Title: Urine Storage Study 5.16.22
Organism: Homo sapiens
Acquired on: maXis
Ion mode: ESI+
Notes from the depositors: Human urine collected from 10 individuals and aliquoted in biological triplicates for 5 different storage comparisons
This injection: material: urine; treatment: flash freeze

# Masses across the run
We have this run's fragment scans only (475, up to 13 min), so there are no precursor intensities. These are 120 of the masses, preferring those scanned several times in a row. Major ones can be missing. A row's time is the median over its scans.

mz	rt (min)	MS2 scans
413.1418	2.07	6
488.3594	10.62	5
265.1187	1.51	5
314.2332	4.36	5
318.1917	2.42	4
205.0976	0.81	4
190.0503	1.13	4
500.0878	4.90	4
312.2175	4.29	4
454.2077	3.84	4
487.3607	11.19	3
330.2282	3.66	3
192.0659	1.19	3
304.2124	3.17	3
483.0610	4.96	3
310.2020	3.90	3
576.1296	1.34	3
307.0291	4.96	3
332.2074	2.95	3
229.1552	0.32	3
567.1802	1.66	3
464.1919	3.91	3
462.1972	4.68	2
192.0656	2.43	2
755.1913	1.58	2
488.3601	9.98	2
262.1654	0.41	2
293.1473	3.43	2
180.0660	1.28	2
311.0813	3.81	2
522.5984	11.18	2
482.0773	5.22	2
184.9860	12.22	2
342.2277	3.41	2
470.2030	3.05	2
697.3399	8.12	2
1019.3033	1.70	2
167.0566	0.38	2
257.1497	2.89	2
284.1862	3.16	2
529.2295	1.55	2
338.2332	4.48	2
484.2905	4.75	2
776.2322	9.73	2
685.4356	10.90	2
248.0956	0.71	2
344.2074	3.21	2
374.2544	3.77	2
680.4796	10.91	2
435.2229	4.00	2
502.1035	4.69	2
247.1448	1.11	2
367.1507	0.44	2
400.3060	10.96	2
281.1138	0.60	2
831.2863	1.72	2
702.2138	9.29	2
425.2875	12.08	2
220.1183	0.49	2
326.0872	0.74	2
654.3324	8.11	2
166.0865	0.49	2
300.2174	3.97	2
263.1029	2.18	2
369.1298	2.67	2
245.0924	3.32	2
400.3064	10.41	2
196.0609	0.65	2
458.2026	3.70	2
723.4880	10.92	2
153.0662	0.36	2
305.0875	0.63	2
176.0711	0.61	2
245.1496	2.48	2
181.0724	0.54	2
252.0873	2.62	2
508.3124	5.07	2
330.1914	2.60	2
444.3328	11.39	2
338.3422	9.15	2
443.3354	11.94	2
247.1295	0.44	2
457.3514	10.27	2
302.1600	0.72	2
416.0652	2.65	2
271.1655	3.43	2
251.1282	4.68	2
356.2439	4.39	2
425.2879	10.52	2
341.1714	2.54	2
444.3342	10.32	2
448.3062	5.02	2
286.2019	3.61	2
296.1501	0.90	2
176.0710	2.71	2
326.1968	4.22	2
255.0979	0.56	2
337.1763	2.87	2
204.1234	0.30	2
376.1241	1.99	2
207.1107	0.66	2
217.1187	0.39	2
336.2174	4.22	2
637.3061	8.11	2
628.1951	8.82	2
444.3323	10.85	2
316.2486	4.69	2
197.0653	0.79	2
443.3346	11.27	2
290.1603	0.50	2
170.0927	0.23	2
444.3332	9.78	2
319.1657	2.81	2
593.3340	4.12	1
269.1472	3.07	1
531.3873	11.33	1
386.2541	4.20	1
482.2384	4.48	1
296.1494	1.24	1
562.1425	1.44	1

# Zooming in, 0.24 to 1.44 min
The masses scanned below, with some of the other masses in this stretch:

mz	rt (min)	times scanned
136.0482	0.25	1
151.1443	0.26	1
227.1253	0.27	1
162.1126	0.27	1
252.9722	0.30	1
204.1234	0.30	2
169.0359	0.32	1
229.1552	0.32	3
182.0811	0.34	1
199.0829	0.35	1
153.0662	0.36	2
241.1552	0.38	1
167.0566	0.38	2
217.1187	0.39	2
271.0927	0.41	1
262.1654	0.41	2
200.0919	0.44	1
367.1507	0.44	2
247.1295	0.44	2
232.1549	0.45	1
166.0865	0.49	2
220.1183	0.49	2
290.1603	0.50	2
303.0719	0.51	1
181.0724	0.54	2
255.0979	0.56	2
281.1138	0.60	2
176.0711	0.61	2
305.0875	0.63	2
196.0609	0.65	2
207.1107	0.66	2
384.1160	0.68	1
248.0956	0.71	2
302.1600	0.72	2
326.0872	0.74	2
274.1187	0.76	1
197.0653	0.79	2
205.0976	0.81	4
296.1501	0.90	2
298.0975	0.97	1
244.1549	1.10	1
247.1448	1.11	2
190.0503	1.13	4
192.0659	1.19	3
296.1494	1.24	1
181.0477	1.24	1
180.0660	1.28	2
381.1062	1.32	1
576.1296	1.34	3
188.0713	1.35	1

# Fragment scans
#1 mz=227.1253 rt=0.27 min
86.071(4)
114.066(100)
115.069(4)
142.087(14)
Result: Ion formula C8H15N6O2+; adduct and structure open. Confidence 0.99.
Peak assignments: 114.066 C4H8N3O+

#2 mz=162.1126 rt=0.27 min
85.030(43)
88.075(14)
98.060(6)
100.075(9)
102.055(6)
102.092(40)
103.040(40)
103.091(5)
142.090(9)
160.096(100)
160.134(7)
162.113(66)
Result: Ion formula C7H16NO3+; adduct and structure open.

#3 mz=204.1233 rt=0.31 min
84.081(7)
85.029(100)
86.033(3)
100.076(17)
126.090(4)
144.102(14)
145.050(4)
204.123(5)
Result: Ion formula C9H18NO4+; adduct and structure open. Confidence 1.00.
Peak assignments: 84.081 C5H10N+ | 85.029 C4H5O2+ | 100.076 C5H10NO+ | 144.102 C7H14NO2+ loss of C2H4O2 | 204.123 precursor

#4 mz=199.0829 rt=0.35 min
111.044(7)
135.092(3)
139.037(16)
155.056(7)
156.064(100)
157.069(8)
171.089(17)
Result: Likely formula C7H10N4O3 ([M+H]+, ion C7H11N4O3+). Confidence 0.97.
Peak assignments: 139.037 C5H5N3O2+• | 155.056 C5H7N4O2+ loss of C2H4O | 156.064 C5H8N4O2+• | 171.089 C6H11N4O2+ loss of CO
Structure candidates for C7H10N4O3 [M+H]+, most likely first: CN(C=O)c1c(N)[nH]c(=O)n(C)c1=O: 6% | CNc1[nH]c(=O)[nH]c(=O)c1N(C)C=O: 4% | 6-Amino-5-(N-methylformylamino)-1-methyluracil, CN(C=O)c1c(N)n(C)c(=O)[nH]c1=O: 4% | none of these: 86%

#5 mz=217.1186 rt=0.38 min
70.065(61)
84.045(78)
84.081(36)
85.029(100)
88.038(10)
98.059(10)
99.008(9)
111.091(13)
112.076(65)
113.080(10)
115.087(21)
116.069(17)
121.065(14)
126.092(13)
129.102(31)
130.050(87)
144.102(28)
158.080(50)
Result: Likely formula C9H16N2O4 ([M+H]+, ion C9H17N2O4+). Confidence 0.94.
Peak assignments: 70.065 C4H8N+ | 84.045 C4H6NO+ | 84.081 C5H10N+ | 85.029 C4H5O2+ | 88.038 C3H6NO2+ | 99.008 C4H3O3+ | 111.091 C6H11N2+ | 112.076 C6H10NO+ | 115.087 C5H11N2O+ | 121.065 C8H9O+ | 129.102 C6H13N2O+ loss of C3H4O3 | 130.050 C5H8NO3+ loss of C4H9NO | 144.102 C7H14NO2+ loss of C2H3NO2
Structure candidates for C9H16N2O4 [M+H]+, most likely first: N-acetyltheanine, CCNC(=O)CCC(NC(C)=O)C(=O)O: 21% | none of these: 79%

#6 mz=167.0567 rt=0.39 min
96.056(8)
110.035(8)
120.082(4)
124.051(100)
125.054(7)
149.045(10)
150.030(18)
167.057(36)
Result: Ion formula C6H7N4O2+; adduct and structure open. Confidence 1.00.
Peak assignments: 96.056 C4H6N3+ loss of C2HNO2 | 110.035 C4H4N3O+ loss of C2H3NO | 124.051 C5H6N3O+ loss of HNCO | 149.045 C6H5N4O+ loss of H2O | 150.030 C6H4N3O2+ loss of NH3 | 167.057 precursor

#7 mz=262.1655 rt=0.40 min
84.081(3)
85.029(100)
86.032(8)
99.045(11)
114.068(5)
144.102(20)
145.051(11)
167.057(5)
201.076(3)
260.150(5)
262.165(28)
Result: CAR 5:0;O, C12H23NO5, [M+H]+; acylcarnitine by its class-specific fragments.
Peak assignments: 85.029 C4H5O2+ | 144.102 C7H14NO2+ | 262.165 precursor

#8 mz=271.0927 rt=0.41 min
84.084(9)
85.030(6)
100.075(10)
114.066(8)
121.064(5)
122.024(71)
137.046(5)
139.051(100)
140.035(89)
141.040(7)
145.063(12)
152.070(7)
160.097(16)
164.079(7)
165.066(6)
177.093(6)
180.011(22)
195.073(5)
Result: Likely formula C11H14N2O6 ([M+H]+, ion C11H15N2O6+). Confidence 0.95.
Peak assignments: 121.064 C8H9O+ | 122.024 C6H4NO2+ | 137.046 C4H9O5+ | 139.051 C6H7N2O2+ | 140.035 C6H6NO3+ | 152.070 C8H10NO2+ | 165.066 C8H9N2O2+
Structure candidates for C11H14N2O6 [M+H]+, most likely first: NC(=O)c1cccn(C2OC(CO)C(O)C2O)c1=O: 25% | 1 Beta-ribofuranosylpyridin-4-one 3-carboxamide, NC(=O)c1cn(C2OC(CO)C(O)C2O)ccc1=O: 7% | none of these: 68%

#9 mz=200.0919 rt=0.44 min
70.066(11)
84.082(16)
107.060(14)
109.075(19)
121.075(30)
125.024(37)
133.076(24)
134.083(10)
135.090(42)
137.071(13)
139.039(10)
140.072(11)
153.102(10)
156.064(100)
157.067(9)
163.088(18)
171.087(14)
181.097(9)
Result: Best ion formula, uncertain: C9H14NO4+. Much of the strong signal is not assigned to this ion.

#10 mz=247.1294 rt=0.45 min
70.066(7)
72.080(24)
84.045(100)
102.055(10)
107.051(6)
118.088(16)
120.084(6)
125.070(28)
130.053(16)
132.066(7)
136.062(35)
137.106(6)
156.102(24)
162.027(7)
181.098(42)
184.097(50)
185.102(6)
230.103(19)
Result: Likely formula C10H18N2O5 ([M+H]+, ion C10H19N2O5+). Confidence 0.96.
Peak assignments: 72.080 C4H10N+ | 84.045 C4H6NO+ | 102.055 C4H8NO2+ | 130.053 C8H6N2+• | 132.066 C5H10NO3+ | 156.102 C8H14NO2+ loss of C2H5NO3 | 184.097 C9H14NO3+ loss of CH5NO2 | 230.103 C10H16NO5+ loss of NH3
Structure candidates for C10H18N2O5 [M+H]+, most likely first: gamma-glutamylvaline, CC(C)C(NC(=O)CCC(N)C(=O)O)C(=O)O: 23% | 2-amino-5-[[(1S)-1-carboxybutyl]amino]-5-oxopentanoic acid, CCCC(NC(=O)CCC(N)C(=O)O)C(=O)O: 4% | none of these: 73%

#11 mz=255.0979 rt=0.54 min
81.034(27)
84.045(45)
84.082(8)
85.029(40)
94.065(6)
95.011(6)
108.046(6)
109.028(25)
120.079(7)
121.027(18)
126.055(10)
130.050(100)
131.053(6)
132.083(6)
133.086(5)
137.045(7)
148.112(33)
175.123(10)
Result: Ion formula C11H15N2O5+; adduct and structure open. Confidence 1.00.
Peak assignments: 81.034 C5H5O+ | 84.045 C4H6NO+ | 85.029 C4H5O2+ | 94.065 C6H8N+ | 126.055 C6H8NO2+ | 130.050 C5H8NO3+ | 137.045 C4H9O5+ | 148.112 C10H14N+

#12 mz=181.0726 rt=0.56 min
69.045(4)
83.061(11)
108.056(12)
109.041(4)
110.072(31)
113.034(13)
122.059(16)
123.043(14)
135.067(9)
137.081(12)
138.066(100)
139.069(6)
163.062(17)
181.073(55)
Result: Level 2: Theobromine | C7H8N4O2 | [M+H]+ | Cn1cnc2c1c(=O)[nH]c(=O)n2C.
Peak assignments: 69.045 C3H5N2+ | 83.061 C4H7N2+ loss of C3H2N2O2 | 108.056 C5H6N3+ loss of C2H3NO2 | 110.072 C5H8N3+ loss of C2HNO2 | 113.034 C4H5N2O2+ loss of C3H4N2 | 122.059 C5H6N4+• | 123.043 C5H5N3O+• | 135.067 C6H7N4+ loss of CH2O2 | 138.066 C6H8N3O+ loss of HNCO | 163.062 C7H7N4O+ loss of H2O | 181.073 precursor

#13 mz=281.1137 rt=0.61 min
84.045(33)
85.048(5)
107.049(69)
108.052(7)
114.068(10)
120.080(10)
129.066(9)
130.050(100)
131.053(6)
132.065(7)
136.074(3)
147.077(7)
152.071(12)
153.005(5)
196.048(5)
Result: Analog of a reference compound (NC(=O)CCC(NC(=O)CCc1ccccc1)C(=O)O); mass difference +1.9793, +O -CH2. That gives C13H16N2O5 ([M+H]+). The scaffold is a hypothesis.
Peak assignments: 84.045 C4H6NO+ | 107.049 C7H7O+ | 129.066 C5H9N2O2+ | 130.050 C5H8NO3+ | 147.077 C5H11N2O3+ | 152.071 C8H10NO2+

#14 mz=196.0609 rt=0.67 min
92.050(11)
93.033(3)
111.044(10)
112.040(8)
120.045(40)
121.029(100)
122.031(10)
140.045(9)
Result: Likely formula C9H9NO4 ([M+H]+, ion C9H10NO4+). Confidence 0.98. Class: Benzene and substituted derivatives.
Peak assignments: 92.050 C6H6N+ | 111.044 C6H7O2+ loss of C3H3NO2 | 112.040 C5H6NO2+ loss of C4H4O2 | 120.045 C7H6NO+ loss of C2H4O3 | 121.029 C7H5O2+ loss of C2H5NO2
Structure candidates for C9H9NO4 [M+H]+, most likely first: Salicyluric acid, O=C(O)CNC(=O)c1ccccc1O: 9% | 4-Hydroxyhippuric acid, O=C(O)CNC(=O)c1ccc(O)cc1: 5% | m-Hydroxyhippuric acid, O=C(O)CNC(=O)c1cccc(O)c1: 4% | none of these: 82%

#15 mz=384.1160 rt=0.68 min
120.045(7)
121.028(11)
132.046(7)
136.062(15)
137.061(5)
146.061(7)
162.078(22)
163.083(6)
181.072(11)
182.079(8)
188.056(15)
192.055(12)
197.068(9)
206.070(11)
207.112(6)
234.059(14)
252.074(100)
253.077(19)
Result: Level 3: C14H17N5O8 | [M+H]+ | S-N6-succinyladenosine or isomer | O=C(O)CC(Nc1ncnc2c1ncn2C1OC(CO)C(O)C1O)C(=O)O.
Peak assignments: 136.062 C5H6N5+ | 162.078 C7H8N5+ | 234.059 C6H10N4O6+• | 252.074 C9H10N5O4+

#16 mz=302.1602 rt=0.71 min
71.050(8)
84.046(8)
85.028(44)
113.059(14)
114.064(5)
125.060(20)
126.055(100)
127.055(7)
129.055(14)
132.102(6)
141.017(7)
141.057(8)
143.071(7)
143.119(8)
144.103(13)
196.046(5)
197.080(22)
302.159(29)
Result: Level 3: CAR 7:2;O2 | C14H23NO6 | [M+H]+. Only the carbons, unsaturation and extra oxygens of the chain are known.
Peak assignments: 71.050 C4H7O+ | 85.028 C4H5O2+ | 113.059 C6H9O2+ | 125.060 C7H9O2+ | 126.055 C6H8NO2+ | 127.055 C10H7+ | 129.055 C6H9O3+ | 132.102 C6H14NO2+ | 141.017 C6H5O4+ | 144.103 C7H14NO2+ | 302.159 precursor

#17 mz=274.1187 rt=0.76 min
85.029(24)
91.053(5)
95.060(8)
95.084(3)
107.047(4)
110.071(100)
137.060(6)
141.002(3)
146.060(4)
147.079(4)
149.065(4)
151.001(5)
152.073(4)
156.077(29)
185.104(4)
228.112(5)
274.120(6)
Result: Likely formula C14H15N3O3 ([M+H]+, ion C14H16N3O3+). Confidence 0.94.
Peak assignments: 85.029 C4H5O2+ | 91.053 C7H7+ | 95.060 C5H7N2+ | 110.071 C5H8N3+ | 137.060 C8H9O2+ | 146.060 C9H8NO+ | 156.077 C6H10N3O2+ | 274.120 precursor
Structure candidates for C14H15N3O3 [M+H]+, most likely first: O=C(Cc1ccccc1)NC(Cc1cnc[nH]1)C(=O)O: 48% | none of these: 52%

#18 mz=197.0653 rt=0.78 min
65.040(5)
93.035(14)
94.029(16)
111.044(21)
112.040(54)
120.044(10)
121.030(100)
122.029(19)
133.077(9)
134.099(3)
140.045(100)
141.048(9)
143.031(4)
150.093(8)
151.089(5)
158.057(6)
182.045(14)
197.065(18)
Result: Low-mass fragments fit 140.045 C5H6N3O2+, 111.044 C6H7O2+. Formula: undetermined. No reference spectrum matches.

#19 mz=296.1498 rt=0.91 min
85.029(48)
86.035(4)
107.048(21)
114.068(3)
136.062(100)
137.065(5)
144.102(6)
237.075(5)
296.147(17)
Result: Low-mass fragments fit 144.102 C7H14NO2+, 136.062 C5H6N5+, 85.029 C4H5O2+. Often a marker: 136.062 (protonated adenine); isomers are possible. Formula: undetermined. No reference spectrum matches.

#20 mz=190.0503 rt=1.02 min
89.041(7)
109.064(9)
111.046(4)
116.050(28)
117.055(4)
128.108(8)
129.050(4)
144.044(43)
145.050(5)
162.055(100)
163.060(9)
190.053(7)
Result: Likely formula C10H7NO3 ([M+H]+, ion C10H8NO3+). This scan alone may not settle the call. Confidence 0.85.
Peak assignments: 116.050 C8H6N+ loss of C2H2O3 | 144.044 C9H6NO+ loss of CH2O2 | 162.055 C9H8NO2+ loss of CO

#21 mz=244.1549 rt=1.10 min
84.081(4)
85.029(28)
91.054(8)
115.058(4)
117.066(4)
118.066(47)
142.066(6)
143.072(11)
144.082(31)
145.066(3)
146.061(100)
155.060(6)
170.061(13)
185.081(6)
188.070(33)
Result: Ion formula C12H22NO4+; adduct and structure open. Confidence 0.94. Class: Fatty Acyls.
Peak assignments: 85.029 C4H5O2+ | 91.054 C7H7+ | 118.066 C8H8N+ | 142.066 C10H8N+ | 144.082 C10H10N+ | 146.061 C9H8NO+ | 185.081 C9H13O4+ loss of C3H9N

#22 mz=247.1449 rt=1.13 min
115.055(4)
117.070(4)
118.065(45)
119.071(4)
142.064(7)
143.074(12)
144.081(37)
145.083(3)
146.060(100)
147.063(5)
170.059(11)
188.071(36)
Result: Ion formula C14H19N2O2+; adduct and structure open. Confidence 1.00. Class: Carboxylic acids and derivatives.
Peak assignments: 118.065 C8H8N+ | 143.074 C10H9N+• | 144.081 C10H10N+ | 146.060 C9H8NO+ | 170.059 C11H8NO+ | 188.071 C11H10NO2+ loss of C3H9N

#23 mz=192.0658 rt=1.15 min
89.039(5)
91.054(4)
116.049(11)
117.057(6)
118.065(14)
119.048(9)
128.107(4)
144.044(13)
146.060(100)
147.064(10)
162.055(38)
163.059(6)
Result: Likely formula C10H9NO3 ([M+H]+, ion C10H10NO3+). Confidence 0.99.
Peak assignments: 89.039 C7H5+ | 116.049 C8H6N+ loss of C2H4O3 | 118.065 C8H8N+ loss of C2H2O3 | 119.048 C8H7O+ loss of C2H3NO2 | 144.044 C9H6NO+ loss of CH4O2 | 146.060 C9H8NO+ loss of CH2O2 | 162.055 C9H8NO2+ loss of CH2O

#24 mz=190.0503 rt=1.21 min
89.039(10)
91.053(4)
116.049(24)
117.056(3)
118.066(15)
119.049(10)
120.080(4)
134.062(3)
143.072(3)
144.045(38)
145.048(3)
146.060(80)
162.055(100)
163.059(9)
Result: Likely Kynurenic acid, O=C(O)c1cc(=O)c2ccccc2[nH]1 (C10H7NO3, [M+H]+). Confidence 0.74. Class: Quinolines and derivatives.
Peak assignments: 89.039 C7H5+ | 116.049 C8H6N+ loss of C2H2O3 | 118.066 C8H8N+ loss of C2O3 | 119.049 C8H7O+ loss of C2HNO2 | 144.045 C9H6NO+ loss of CH2O2 | 146.060 C9H8NO+ loss of CO2 | 162.055 C9H8NO2+ loss of CO
Structure candidates for C10H7NO3 [M+H]+, most likely first: Kynurenic acid, O=C(O)c1cc(=O)c2ccccc2[nH]1: 74% | 8-hydroxy-2-quinolinecarboxylic acid, O=C(O)c1ccc2cccc(O)c2n1: 5% | none of these: 21%

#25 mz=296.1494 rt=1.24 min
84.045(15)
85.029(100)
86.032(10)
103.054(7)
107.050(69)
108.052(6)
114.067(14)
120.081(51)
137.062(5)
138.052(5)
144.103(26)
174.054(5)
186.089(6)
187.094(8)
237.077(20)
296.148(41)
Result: Ion formula C15H22NO5+; adduct and structure open. Confidence 1.00.
Peak assignments: 84.045 C4H6NO+ | 85.029 C4H5O2+ | 103.054 C8H7+ | 107.050 C7H7O+ | 120.081 C8H10N+ | 144.103 C7H14NO2+ | 237.077 C12H13O5+ loss of C3H9N | 296.148 precursor
Structure candidates for C15H21NO5 [M+H]+, most likely first: 4-hydroxyphenylacetoylcarnitine, C[N+](C)(C)CC(CC(=O)[O-])OC(=O)Cc1ccc(O)cc1: 18% | none of these: 82%

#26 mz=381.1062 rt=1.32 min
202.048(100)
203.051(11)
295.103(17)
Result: Ion formula C18H18N2NaO6+; adduct and structure open. Confidence 0.96.
Peak assignments: 202.048 C9H9NNaO3+

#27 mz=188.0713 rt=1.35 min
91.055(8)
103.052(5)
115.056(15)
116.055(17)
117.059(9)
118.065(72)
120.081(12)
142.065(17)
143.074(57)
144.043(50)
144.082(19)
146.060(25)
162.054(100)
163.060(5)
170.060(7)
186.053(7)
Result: Ion formula C11H10NO2+; adduct and structure open. Confidence 1.00.
Peak assignments: 118.065 C8H8N+ loss of C3H2O2 | 142.065 C10H8N+ loss of CH2O2 | 143.074 C10H9N+• | 144.082 C10H10N+ loss of CO2 | 146.060 C9H8NO+ loss of C2H2O | 162.054 C9H8NO2+ loss of C2H2 | 170.060 C11H8NO+ loss of H2O

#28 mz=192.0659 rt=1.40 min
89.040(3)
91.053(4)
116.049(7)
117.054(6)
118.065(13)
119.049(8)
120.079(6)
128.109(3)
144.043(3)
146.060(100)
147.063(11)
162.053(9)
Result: [M+H]+ of C10H9NO3; best candidate, uncertain: 5-hydroxyindole-3-acetic acid, O=C(O)Cc1c[nH]c2ccc(O)cc12. This scan alone may not settle the call. Confidence 0.59.
Peak assignments: 116.049 C8H6N+ loss of C2H4O3 | 118.065 C8H8N+ loss of C2H2O3 | 119.049 C8H7O+ loss of C2H3NO2 | 146.060 C9H8NO+ loss of CH2O2
Structure candidates for C10H9NO3 [M+H]+, most likely first: 5-hydroxyindole-3-acetic acid, O=C(O)Cc1c[nH]c2ccc(O)cc12: 59% | none of these: 41%

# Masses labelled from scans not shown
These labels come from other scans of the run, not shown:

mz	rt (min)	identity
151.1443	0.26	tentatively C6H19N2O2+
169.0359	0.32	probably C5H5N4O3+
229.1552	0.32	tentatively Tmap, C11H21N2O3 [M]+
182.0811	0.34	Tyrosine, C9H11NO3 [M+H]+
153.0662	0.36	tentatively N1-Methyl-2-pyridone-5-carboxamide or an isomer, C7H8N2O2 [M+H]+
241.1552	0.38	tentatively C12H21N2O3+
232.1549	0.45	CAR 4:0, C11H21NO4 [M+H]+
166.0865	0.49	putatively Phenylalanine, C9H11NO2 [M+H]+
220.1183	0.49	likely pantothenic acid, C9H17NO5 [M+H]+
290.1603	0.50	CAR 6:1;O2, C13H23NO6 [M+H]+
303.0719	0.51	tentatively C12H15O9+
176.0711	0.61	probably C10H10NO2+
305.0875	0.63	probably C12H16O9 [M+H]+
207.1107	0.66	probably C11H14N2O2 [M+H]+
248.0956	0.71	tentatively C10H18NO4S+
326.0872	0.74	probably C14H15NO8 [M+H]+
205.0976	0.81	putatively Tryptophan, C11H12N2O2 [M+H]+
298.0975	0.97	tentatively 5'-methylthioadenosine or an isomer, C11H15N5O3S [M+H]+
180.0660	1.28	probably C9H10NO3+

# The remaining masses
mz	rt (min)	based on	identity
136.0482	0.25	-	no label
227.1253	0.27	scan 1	C8H15N6O2+
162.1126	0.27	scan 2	probably C7H16NO3+
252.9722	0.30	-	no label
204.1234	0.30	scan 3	C9H18NO4+
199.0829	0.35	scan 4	probably C7H10N4O3 [M+H]+
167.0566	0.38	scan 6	C6H7N4O2+
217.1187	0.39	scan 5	probably C9H16N2O4 [M+H]+
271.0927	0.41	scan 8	probably C11H14N2O6 [M+H]+
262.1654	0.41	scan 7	CAR 5:0;O, C12H23NO5 [M+H]+
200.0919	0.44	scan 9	tentatively C9H14NO4+ (the spectrum may be mixed)
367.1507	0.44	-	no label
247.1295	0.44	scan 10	probably C10H18N2O5 [M+H]+
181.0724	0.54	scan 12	putatively Theobromine, C7H8N4O2 [M+H]+
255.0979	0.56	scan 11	C11H15N2O5+
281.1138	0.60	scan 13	probably C13H16N2O5 [M+H]+
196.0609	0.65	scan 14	probably C9H9NO4 [M+H]+
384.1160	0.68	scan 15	tentatively S-N6-succinyladenosine or an isomer, C14H17N5O8 [M+H]+
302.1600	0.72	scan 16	CAR 7:2;O2, C14H23NO6 [M+H]+
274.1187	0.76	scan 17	probably C14H15N3O3 [M+H]+
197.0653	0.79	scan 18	no label
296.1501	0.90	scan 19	no label
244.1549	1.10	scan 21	C12H22NO4+
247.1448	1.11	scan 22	C14H19N2O2+
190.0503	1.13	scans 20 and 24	likely Kynurenic acid, C10H7NO3 [M+H]+
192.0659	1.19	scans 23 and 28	tentatively 5-hydroxyindole-3-acetic acid, C10H9NO3 [M+H]+
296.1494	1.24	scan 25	C15H22NO5+
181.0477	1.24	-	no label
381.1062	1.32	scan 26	C18H18N2NaO6+
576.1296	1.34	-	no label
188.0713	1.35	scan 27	C11H10NO2+